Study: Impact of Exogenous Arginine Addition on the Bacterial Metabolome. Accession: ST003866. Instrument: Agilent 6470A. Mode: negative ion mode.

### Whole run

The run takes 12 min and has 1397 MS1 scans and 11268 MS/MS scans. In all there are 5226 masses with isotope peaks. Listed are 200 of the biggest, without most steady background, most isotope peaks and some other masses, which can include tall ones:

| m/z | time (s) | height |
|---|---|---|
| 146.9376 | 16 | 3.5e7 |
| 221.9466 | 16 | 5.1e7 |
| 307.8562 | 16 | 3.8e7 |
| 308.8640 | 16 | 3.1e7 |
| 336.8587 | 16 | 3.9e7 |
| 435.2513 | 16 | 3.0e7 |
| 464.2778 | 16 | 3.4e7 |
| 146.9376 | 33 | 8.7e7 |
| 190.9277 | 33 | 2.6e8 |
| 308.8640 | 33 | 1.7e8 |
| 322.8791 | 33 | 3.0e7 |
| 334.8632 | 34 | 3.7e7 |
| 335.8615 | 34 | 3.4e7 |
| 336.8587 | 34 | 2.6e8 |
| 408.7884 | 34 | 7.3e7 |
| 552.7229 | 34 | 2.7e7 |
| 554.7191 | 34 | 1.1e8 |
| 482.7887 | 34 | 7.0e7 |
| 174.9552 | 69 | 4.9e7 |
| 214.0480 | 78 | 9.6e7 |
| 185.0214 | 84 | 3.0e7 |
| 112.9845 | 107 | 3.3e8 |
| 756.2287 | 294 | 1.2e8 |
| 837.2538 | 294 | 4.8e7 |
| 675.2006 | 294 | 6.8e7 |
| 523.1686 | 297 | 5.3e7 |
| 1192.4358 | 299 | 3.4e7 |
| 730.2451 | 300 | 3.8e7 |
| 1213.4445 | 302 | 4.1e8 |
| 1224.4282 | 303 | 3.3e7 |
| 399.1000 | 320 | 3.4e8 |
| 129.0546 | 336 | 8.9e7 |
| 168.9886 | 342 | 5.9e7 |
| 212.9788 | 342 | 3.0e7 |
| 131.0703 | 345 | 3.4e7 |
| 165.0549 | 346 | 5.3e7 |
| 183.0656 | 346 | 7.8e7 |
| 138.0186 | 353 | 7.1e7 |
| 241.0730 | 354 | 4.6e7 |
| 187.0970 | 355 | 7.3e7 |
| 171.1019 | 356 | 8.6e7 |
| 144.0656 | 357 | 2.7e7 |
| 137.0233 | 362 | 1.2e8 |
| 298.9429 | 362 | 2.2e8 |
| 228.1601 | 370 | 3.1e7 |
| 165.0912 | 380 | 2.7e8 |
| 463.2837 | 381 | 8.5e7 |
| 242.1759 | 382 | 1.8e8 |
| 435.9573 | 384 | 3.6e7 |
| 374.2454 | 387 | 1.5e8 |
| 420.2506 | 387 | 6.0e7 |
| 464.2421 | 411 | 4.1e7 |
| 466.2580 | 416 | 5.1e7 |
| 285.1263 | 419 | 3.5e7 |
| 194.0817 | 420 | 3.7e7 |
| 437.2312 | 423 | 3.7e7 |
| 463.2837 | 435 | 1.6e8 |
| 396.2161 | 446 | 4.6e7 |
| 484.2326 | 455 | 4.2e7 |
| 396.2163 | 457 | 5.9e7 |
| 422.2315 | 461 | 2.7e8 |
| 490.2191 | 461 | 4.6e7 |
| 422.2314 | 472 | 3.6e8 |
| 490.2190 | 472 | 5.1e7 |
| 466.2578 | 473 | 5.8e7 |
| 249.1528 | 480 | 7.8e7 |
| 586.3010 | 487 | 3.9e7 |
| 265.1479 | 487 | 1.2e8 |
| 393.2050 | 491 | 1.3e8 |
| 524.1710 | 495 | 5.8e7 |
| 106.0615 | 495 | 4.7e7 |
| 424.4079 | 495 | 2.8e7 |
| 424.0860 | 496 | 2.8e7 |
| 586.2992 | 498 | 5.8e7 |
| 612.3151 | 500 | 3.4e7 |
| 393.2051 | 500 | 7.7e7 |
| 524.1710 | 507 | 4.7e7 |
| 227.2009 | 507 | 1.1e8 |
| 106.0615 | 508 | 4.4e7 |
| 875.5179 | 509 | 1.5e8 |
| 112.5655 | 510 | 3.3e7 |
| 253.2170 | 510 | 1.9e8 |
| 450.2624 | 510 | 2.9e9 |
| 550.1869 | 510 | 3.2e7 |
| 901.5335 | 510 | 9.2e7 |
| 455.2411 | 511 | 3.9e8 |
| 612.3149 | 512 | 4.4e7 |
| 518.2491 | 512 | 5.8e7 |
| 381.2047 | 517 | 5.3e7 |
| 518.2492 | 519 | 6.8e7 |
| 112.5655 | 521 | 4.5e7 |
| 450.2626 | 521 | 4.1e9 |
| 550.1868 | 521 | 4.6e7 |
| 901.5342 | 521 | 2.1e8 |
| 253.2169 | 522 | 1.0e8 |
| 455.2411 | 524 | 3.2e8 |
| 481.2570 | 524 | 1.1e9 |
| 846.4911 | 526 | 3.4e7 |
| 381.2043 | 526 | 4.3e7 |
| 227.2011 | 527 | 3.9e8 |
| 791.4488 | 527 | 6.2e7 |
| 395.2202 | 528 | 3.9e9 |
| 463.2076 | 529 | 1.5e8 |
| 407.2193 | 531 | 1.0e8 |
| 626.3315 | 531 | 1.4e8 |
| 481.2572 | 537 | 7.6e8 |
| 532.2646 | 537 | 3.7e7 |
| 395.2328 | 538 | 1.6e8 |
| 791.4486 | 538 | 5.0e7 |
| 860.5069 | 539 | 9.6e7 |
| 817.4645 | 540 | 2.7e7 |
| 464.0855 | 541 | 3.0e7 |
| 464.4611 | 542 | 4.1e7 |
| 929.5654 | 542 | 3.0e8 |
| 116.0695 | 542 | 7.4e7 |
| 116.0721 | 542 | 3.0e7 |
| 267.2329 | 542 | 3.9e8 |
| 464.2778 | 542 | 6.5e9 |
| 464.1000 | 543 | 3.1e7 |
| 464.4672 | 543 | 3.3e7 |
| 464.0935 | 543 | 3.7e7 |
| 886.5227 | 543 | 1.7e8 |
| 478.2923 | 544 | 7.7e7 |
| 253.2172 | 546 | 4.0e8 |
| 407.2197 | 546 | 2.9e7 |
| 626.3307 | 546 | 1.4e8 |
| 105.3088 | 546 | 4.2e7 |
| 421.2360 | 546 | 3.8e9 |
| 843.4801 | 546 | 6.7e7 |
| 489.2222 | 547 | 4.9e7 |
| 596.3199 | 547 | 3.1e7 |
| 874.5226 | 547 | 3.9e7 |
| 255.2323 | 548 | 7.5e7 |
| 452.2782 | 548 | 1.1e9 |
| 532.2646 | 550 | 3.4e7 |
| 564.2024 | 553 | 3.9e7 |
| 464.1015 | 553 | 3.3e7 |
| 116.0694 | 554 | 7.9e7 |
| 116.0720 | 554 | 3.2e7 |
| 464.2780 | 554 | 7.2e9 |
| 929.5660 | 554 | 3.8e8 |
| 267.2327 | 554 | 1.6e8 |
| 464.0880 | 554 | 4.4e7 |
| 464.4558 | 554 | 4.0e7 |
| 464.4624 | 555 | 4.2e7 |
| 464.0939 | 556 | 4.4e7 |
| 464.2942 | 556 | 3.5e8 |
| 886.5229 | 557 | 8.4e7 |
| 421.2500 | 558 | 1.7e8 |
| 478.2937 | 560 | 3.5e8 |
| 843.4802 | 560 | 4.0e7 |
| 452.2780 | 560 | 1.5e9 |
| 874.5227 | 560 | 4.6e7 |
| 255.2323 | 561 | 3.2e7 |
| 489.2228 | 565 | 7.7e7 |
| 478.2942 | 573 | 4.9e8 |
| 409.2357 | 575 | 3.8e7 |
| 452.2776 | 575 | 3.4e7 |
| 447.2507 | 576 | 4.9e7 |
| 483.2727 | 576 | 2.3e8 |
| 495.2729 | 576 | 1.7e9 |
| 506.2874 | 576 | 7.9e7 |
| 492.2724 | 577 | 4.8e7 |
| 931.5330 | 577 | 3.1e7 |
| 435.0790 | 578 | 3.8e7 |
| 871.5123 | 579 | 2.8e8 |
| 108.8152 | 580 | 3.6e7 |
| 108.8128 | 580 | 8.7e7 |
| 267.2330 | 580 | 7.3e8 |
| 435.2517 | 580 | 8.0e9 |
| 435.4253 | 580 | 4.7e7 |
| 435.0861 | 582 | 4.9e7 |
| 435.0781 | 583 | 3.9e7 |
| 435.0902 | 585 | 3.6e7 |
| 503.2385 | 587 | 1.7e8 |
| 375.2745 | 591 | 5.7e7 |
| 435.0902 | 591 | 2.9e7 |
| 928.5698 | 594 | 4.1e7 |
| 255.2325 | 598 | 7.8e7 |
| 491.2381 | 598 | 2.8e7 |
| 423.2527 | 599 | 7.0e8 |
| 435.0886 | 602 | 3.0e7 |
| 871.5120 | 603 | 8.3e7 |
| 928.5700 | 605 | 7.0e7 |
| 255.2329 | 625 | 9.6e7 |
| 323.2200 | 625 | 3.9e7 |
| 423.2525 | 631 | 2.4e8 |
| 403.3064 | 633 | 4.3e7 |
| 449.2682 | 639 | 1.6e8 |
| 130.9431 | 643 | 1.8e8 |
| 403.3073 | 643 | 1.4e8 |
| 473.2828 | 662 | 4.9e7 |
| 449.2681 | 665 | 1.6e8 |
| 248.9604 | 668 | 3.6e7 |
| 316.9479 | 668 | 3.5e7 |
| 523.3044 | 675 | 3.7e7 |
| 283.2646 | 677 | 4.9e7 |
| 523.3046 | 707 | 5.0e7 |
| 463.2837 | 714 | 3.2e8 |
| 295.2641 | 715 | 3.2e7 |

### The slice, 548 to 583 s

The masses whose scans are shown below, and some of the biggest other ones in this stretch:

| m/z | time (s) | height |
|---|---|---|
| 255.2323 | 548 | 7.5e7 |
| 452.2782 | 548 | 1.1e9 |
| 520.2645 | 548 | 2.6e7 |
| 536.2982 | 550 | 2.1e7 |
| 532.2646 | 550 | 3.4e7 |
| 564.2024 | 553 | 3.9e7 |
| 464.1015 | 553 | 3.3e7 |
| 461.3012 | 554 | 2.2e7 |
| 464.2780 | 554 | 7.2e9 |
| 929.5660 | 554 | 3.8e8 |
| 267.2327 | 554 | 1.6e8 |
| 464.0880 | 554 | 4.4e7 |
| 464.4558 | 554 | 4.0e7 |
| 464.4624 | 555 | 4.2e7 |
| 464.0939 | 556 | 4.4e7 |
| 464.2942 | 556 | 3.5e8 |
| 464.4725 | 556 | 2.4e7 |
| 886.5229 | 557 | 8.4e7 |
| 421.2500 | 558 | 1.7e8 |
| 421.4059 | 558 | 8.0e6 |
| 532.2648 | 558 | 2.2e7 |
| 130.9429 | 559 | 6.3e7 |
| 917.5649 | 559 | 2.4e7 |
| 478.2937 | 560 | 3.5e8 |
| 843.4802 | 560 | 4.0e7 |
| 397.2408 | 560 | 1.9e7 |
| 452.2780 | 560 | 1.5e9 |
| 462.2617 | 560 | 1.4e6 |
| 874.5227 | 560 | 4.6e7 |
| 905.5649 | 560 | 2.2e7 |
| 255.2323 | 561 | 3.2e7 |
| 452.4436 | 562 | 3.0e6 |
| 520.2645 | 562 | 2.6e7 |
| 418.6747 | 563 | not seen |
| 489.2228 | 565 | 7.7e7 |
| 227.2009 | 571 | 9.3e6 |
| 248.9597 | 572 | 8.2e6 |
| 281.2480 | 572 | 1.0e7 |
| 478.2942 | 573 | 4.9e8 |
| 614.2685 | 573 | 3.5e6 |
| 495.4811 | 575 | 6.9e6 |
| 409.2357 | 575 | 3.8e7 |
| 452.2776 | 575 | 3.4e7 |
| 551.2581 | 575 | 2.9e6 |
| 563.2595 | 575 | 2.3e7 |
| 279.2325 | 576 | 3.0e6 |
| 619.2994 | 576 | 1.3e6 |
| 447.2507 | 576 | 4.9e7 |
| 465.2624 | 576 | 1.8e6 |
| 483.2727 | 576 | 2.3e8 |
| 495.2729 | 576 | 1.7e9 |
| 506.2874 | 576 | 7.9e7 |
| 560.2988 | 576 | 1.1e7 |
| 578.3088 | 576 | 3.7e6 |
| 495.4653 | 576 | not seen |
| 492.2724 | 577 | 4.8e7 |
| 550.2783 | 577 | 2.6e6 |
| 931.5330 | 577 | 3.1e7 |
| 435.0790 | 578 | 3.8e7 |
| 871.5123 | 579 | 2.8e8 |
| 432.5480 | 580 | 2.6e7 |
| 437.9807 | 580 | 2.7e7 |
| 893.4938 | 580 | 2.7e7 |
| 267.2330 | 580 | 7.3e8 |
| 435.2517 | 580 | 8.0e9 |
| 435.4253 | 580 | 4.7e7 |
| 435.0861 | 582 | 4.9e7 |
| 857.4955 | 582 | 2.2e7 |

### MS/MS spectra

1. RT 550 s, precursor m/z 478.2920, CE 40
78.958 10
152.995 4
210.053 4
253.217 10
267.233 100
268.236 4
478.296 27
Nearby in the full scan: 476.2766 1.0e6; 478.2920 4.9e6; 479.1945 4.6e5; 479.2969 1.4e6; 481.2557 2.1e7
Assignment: Ion C23H45NO7P-, likely [M-H]- of C23H46NO7P; structure open. Class: Glycerophospholipids.
Assigned peaks: 78.958 O3P-; 253.217 C16H29O2-; 267.233 C17H31O2-; 478.296 C23H45NO7P- (precursor)
Ranked candidates for C23H46NO7P [M-H]-: CCCCCCCC=CCCCCCCCC(=O)OCC(O)COP(=O)(O)OCCNC (in silico) 0.13; CCCCCCC1CC1CCCCCCCC(=O)OCC(O)COP(=O)(O)OCCNC (in silico) 0.03; none of these 0.84

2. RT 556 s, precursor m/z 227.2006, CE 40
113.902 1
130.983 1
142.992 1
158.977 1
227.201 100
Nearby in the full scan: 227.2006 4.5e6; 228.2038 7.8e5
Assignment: Ion formula probably C14H27O2-. This scan alone may not settle the call.

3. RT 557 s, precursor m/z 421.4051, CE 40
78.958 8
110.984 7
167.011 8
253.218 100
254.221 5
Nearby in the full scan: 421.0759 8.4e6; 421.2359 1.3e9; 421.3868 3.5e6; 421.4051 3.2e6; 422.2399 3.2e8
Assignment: Ion C28H53O2-, likely [M-H]- of C28H54O2; structure open. Class: Fatty Acyls. The spectrum may be mixed.
Assigned peaks: 253.218 C16H29O2- (loss of C12H24)

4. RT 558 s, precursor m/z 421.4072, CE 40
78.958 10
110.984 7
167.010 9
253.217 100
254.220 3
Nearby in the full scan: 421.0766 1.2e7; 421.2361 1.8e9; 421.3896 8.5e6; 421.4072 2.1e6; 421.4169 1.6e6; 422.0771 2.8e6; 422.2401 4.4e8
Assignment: Ion C28H53O2-, likely [M-H]- of C28H54O2; structure open. Class: Fatty Acyls. This scan alone may not settle the call. The spectrum may be mixed.
Assigned peaks: 253.217 C16H29O2- (loss of C12H24)
Ranked candidates for C28H54O2 [M-H]-: dodecyl hexadec-11-enoate, CCCCC=CCCCCCCCCCC(=O)OCCCCCCCCCCCC 0.26; none of these 0.74

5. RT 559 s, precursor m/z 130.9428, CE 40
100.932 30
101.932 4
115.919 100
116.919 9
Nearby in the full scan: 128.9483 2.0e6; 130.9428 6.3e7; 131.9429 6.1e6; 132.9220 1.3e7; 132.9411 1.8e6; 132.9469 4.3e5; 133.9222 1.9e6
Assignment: Likely inorganic or metal-containing ion.

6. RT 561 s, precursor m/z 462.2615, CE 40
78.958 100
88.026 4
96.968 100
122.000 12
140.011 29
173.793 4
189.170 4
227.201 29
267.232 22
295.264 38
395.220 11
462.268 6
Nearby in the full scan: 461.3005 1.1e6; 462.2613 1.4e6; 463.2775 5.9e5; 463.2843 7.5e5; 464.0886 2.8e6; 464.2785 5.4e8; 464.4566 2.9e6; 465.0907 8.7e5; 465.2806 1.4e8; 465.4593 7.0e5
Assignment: Ion formula probably C22H41NO7P-. Another ion of the same compound would help confirm this.
Assigned peaks: 78.958 O3P-; 96.968 H2O4P-; 122.000 C2H5NO3P-; 140.011 C2H7NO4P-; 227.201 C14H27O2-; 267.232 C17H31O2- (loss of C5H10NO5P); 295.264 C19H35O2- (loss of C3H6NO5P); 395.220 C18H36O7P- (loss of C4H5N)

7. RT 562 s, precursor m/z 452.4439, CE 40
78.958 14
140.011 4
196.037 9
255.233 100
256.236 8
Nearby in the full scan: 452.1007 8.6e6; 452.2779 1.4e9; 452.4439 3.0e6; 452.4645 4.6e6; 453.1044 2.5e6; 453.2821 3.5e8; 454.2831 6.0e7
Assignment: Ranked ion formulas (unconfirmed): C29H58NO2- 0.47. The spectrum may be mixed.

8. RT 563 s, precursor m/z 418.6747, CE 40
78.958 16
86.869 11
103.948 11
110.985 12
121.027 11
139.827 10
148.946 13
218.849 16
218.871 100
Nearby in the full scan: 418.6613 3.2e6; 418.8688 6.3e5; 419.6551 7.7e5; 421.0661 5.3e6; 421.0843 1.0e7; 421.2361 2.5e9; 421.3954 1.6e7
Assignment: Likely inorganic or metal-containing ion.

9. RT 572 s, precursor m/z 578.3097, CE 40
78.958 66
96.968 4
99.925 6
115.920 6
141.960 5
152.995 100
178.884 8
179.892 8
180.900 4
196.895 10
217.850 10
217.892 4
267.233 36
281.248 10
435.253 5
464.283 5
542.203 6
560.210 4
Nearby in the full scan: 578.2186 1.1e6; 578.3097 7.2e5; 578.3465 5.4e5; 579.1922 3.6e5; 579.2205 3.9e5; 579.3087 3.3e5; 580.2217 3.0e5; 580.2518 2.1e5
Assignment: [M-H]- of PS 21:1, C27H50NO10P.
Assigned peaks: 78.958 O3P-; 96.968 H2O4P-; 152.995 C3H6O5P-; 267.233 C17H31O2-; 281.248 C18H33O2-

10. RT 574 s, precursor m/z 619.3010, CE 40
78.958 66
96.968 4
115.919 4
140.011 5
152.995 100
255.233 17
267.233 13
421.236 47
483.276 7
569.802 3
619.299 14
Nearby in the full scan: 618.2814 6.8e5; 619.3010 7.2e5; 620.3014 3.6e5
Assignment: Ranked ion formulas (unconfirmed): C33H48O9P- 0.28.

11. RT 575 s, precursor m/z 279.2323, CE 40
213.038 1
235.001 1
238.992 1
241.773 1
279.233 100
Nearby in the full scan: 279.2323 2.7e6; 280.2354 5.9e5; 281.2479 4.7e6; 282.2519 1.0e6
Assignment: Ion formula probably C18H31O2-. This scan alone may not settle the call.

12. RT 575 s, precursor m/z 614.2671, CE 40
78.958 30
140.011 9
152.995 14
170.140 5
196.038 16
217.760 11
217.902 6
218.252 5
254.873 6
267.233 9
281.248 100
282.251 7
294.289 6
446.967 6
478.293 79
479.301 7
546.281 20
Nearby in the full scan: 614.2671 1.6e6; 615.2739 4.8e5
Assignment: Ion formula probably C27H46NNaO11P-. Another ion of the same compound would help confirm this.
Assigned peaks: 78.958 O3P-; 267.233 C17H31O2-; 281.248 C18H33O2-; 478.293 C23H45NO7P- (loss of C4HNaO4)

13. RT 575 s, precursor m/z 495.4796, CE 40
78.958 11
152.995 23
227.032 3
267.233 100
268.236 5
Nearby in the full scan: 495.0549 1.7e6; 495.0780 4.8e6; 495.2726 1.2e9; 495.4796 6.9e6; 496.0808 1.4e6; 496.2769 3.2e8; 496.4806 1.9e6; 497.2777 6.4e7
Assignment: Ranked ion formulas (unconfirmed): C32H63O3- 0.64. The first would be C32H64O3 as [M-H]-. The spectrum may be mixed.

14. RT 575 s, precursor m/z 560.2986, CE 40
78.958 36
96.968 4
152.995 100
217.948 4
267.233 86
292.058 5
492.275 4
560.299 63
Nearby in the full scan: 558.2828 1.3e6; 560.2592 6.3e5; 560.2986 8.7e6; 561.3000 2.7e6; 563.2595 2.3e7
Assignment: Elutes with scan 9, and together they fit one molecule, C27H50NO10P, as [M-H]- there and [M-H-H2O]- here. So this ion is probably C27H47NO9P-.
Assigned peaks: 78.958 O3P-; 96.968 H2O4P-; 152.995 C3H6O5P-; 267.233 C17H31O2-; 560.299 C27H47NO9P- (precursor)

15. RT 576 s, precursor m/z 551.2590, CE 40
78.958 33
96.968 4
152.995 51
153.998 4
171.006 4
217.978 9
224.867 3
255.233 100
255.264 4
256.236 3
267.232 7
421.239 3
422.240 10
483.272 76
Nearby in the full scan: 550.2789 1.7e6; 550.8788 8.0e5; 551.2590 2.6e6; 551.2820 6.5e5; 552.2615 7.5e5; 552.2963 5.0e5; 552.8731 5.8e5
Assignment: Ion formula probably C23H45NaO11P-. Another ion of the same compound would help confirm this.
Assigned peaks: 78.958 O3P-; 255.233 C16H31O2-; 267.232 C17H31O2-

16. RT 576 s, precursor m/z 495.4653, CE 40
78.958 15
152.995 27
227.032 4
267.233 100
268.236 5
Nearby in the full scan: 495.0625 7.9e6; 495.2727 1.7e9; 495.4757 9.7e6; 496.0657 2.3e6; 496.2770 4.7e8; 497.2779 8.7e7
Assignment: Ranked ion formulas (unconfirmed): C29H59N4O2- 0.09.

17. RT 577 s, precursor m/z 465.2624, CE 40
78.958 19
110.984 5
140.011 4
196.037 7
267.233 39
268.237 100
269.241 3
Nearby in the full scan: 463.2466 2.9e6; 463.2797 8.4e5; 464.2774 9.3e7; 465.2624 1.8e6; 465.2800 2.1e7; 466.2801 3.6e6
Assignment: Ion formula probably C22H42O8P-. Another ion of the same compound would help confirm this. The spectrum may be mixed.

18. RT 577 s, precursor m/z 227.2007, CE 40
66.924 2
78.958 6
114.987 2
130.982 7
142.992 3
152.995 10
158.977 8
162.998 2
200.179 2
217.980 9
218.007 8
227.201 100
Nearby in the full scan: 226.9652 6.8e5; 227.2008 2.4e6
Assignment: Ion formula probably C14H27O2-. Possibly formed in the source.

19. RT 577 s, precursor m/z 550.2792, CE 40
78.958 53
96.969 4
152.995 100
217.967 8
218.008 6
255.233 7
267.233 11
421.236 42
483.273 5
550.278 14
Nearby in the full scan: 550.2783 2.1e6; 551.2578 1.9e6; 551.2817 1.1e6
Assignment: Tentatively CCCCCCCC=CCCCCCCCC(=O)OCC(O)COP(=O)(O)OCC(NC(C)=O)C(=O)O or a related isomer (C25H46NO10P, [M-H]-). Class: Glycerophospholipids.
Assigned peaks: 78.958 O3P-; 96.969 H2O4P-; 152.995 C3H6O5P-; 255.233 C16H31O2-; 267.233 C17H31O2-; 421.236 C20H38O7P- (loss of C5H7NO3); 483.273 C22H44O9P- (loss of C3HNO); 550.278 C25H45NO10P- (precursor)
Ranked candidates for C25H46NO10P [M-H]-: CCCCCCCC=CCCCCCCCC(=O)OCC(O)COP(=O)(O)OCC(NC(C)=O)C(=O)O 0.39; none of these 0.61

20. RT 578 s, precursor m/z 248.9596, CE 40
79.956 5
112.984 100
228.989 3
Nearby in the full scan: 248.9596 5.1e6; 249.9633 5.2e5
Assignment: Reads as salt cluster ion (C4O4F6Na-).

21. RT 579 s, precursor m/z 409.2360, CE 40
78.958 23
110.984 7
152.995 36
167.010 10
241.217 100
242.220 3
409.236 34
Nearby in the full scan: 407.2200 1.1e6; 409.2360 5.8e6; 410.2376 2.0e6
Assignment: Ion C19H38O7P-, likely [M-H]- of C19H39O7P; structure open. Class: Glycerophospholipids.
Assigned peaks: 78.958 O3P-; 110.984 CH4O4P-; 152.995 C3H6O5P-; 167.010 C4H8O5P-; 241.217 C15H29O2- (loss of C4H9O5P); 409.236 C19H38O7P- (precursor)
Ranked candidates for C19H39O7P [M-H]-: CCCCCCCCCCCCCCC(=O)OCC(O)COP(=O)(O)OC (in silico) 0.12; CCC(C)CCCCCCCCCCC(=O)OCC(O)COP(=O)(O)OC (in silico) 0.05; none of these 0.83

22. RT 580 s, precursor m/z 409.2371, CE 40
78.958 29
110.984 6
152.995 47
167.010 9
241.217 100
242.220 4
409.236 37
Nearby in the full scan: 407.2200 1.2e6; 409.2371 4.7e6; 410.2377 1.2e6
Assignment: Ion C19H38O7P-, likely [M-H]- of C19H39O7P; structure open. Class: Glycerophospholipids.
Assigned peaks: 78.958 O3P-; 110.984 CH4O4P-; 152.995 C3H6O5P-; 167.010 C4H8O5P-; 241.217 C15H29O2- (loss of C4H9O5P); 409.236 C19H38O7P- (precursor)
Ranked candidates for C19H39O7P [M-H]-: CCCCCCCCCCCCCCC(=O)OCC(O)COP(=O)(O)OC (in silico) 0.12; CCC(C)CCCCCCCCCCC(=O)OCC(O)COP(=O)(O)OC (in silico) 0.05; none of these 0.83

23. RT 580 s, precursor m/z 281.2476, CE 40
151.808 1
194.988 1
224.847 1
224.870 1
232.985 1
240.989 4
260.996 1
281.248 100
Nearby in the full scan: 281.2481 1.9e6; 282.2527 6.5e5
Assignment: Ion formula probably C18H33O2-. This scan alone may not settle the call.

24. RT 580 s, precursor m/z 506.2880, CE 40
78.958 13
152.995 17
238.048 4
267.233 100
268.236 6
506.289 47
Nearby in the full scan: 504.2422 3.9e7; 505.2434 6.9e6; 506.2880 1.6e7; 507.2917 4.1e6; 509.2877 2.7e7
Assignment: Ion C24H45NO8P-, likely [M-H]- of C24H46NO8P; structure open. Class: Glycerophospholipids.
Assigned peaks: 78.958 O3P-; 152.995 C3H6O5P-; 267.233 C17H31O2-; 506.289 C24H45NO8P- (precursor)

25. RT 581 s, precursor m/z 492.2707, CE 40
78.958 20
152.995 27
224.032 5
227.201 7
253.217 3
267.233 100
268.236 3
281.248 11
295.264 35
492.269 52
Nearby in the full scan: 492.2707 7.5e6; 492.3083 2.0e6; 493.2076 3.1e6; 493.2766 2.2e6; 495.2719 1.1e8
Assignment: Tentatively CCCCCCC=CCCCCCCCC(=O)OCC(O)COP(=O)(O)OCCNC(C)=O or a related isomer (C23H44NO8P, [M-H]-).
Assigned peaks: 78.958 O3P-; 152.995 C3H6O5P-; 224.032 C6H11NO6P-; 227.201 C14H27O2-; 267.233 C17H31O2-; 281.248 C18H33O2-; 295.264 C19H35O2- (loss of C4H8NO6P); 492.269 C23H43NO8P- (precursor)

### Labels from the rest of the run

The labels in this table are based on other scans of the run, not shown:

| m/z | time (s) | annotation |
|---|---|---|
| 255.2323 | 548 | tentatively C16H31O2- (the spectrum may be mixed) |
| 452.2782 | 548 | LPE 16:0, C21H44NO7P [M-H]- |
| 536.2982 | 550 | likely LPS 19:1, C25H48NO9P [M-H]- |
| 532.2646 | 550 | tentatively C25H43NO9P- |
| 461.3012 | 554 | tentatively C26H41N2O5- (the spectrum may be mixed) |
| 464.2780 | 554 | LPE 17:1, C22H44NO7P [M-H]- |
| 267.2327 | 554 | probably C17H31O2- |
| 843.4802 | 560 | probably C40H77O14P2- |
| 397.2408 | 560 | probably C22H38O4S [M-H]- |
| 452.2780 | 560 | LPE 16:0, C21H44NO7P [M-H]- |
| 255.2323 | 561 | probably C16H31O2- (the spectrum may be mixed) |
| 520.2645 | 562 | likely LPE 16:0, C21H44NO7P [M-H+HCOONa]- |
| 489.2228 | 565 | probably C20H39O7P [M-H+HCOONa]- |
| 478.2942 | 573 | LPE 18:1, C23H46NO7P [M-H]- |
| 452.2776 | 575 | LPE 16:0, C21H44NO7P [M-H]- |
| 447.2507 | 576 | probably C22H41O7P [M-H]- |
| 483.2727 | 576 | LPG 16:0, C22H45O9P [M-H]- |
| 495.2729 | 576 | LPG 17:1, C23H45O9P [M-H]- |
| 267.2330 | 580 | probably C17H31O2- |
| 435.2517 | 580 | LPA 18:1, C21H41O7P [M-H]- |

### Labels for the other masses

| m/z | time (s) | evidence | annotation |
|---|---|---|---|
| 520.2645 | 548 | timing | probably [M-H+HCOONa]- of the molecule that gives 452.2782 (LPE 16:0) |
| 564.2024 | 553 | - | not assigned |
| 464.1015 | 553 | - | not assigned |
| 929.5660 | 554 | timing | probably [2M-H]- of the molecule that gives 464.2780 (LPE 17:1) |
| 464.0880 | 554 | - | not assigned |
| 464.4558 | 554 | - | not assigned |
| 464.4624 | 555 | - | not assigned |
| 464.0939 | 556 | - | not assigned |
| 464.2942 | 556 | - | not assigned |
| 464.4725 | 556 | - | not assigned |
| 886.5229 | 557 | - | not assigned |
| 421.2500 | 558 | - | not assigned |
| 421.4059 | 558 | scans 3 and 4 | probably C28H54O2 [M-H]- (the spectrum may be mixed) |
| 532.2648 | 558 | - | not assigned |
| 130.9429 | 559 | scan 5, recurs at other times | probably an inorganic or metal-containing ion (perhaps background, or a peak's tail) |
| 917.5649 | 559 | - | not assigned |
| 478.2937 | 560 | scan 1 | probably C23H46NO7P [M-H]- |
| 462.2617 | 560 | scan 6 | tentatively C22H41NO7P- |
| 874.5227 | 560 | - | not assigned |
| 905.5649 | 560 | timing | probably [2M-H]- of the molecule that gives 452.2780 (LPE 16:0) |
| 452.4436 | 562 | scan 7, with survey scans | probably an isotope peak of 452.1058 |
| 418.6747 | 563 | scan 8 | probably an inorganic or metal-containing ion (not in the survey scan, so doubtful) |
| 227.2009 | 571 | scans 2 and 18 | tentatively C14H27O2- |
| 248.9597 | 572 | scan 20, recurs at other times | probably a salt cluster ion (perhaps background, or a peak's tail) |
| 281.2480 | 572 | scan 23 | tentatively C18H33O2- |
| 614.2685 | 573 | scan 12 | tentatively C27H46NNaO11P- |
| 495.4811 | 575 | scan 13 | not assigned |
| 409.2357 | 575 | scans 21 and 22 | probably C19H39O7P [M-H]- |
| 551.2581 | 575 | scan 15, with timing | probably [M-H+HCOONa]- of the molecule that gives 483.2727 (LPG 16:0) |
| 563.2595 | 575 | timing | probably [M-H+HCOONa]- of the molecule that gives 495.2729 (LPG 17:1) |
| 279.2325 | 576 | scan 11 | tentatively C18H31O2- |
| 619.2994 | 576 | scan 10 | not assigned |
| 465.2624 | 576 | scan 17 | tentatively C22H42O8P- (the spectrum may be mixed) |
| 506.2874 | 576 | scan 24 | probably C24H46NO8P [M-H]- |
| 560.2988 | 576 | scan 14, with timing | probably [M-H-H2O]- of the molecule that gives 578.3088 (PS 21:1) |
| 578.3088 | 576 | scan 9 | PS 21:1, C27H50NO10P [M-H]- |
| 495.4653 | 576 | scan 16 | not assigned |
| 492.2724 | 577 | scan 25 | tentatively CCCCCCC=CCCCCCCCC(=O)OCC(O)COP(=O)(O)OCCNC(C)=O or an isomer, C23H44NO8P [M-H]- |
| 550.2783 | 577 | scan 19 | tentatively CCCCCCCC=CCCCCCCCC(=O)OCC(O)COP(=O)(O)OCC(NC(C)=O)C(=O)O or an isomer, C25H46NO10P [M-H]- |
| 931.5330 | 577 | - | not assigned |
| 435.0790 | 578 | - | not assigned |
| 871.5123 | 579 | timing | probably [2M-H]- of the molecule that gives 435.2517 (LPA 18:1) |
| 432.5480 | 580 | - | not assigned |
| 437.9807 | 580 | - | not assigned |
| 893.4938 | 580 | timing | probably [2M+Na-2H]- of the molecule that gives 435.2517 (LPA 18:1) |
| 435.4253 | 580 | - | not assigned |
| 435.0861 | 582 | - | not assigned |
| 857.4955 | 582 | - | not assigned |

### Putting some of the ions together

- At 548 s, 2 masses probably come from one molecule, LPE 16:0 (C21H44NO7P): 452.2782 [M-H]- and 520.2645 [M-H+HCOONa]-.
- At 554 s, 2 masses probably come from one molecule, LPE 17:1 (C22H44NO7P): 464.2780 [M-H]- and 929.5660 [2M-H]-.
- At 560 s, 2 masses probably come from one molecule, LPE 16:0 (C21H44NO7P): 452.2780 [M-H]- and 905.5649 [2M-H]-.
- At 576 s, 2 masses probably come from one molecule, PS 21:1 (C27H50NO10P): 578.3088 [M-H]- and 560.2988 [M-H-H2O]-.
- At 576 s, 2 masses probably come from one molecule, LPG 17:1 (C23H45O9P): 495.2729 [M-H]- and 563.2595 [M-H+HCOONa]-.
- At 576 s, 2 masses probably come from one molecule, LPG 16:0 (C22H45O9P): 483.2727 [M-H]- and 551.2581 [M-H+HCOONa]-.
- At 580 s, 3 masses probably come from one molecule, LPA 18:1 (C21H41O7P): 435.2517 [M-H]-, 871.5123 [2M-H]- and 893.4938 [2M+Na-2H]-.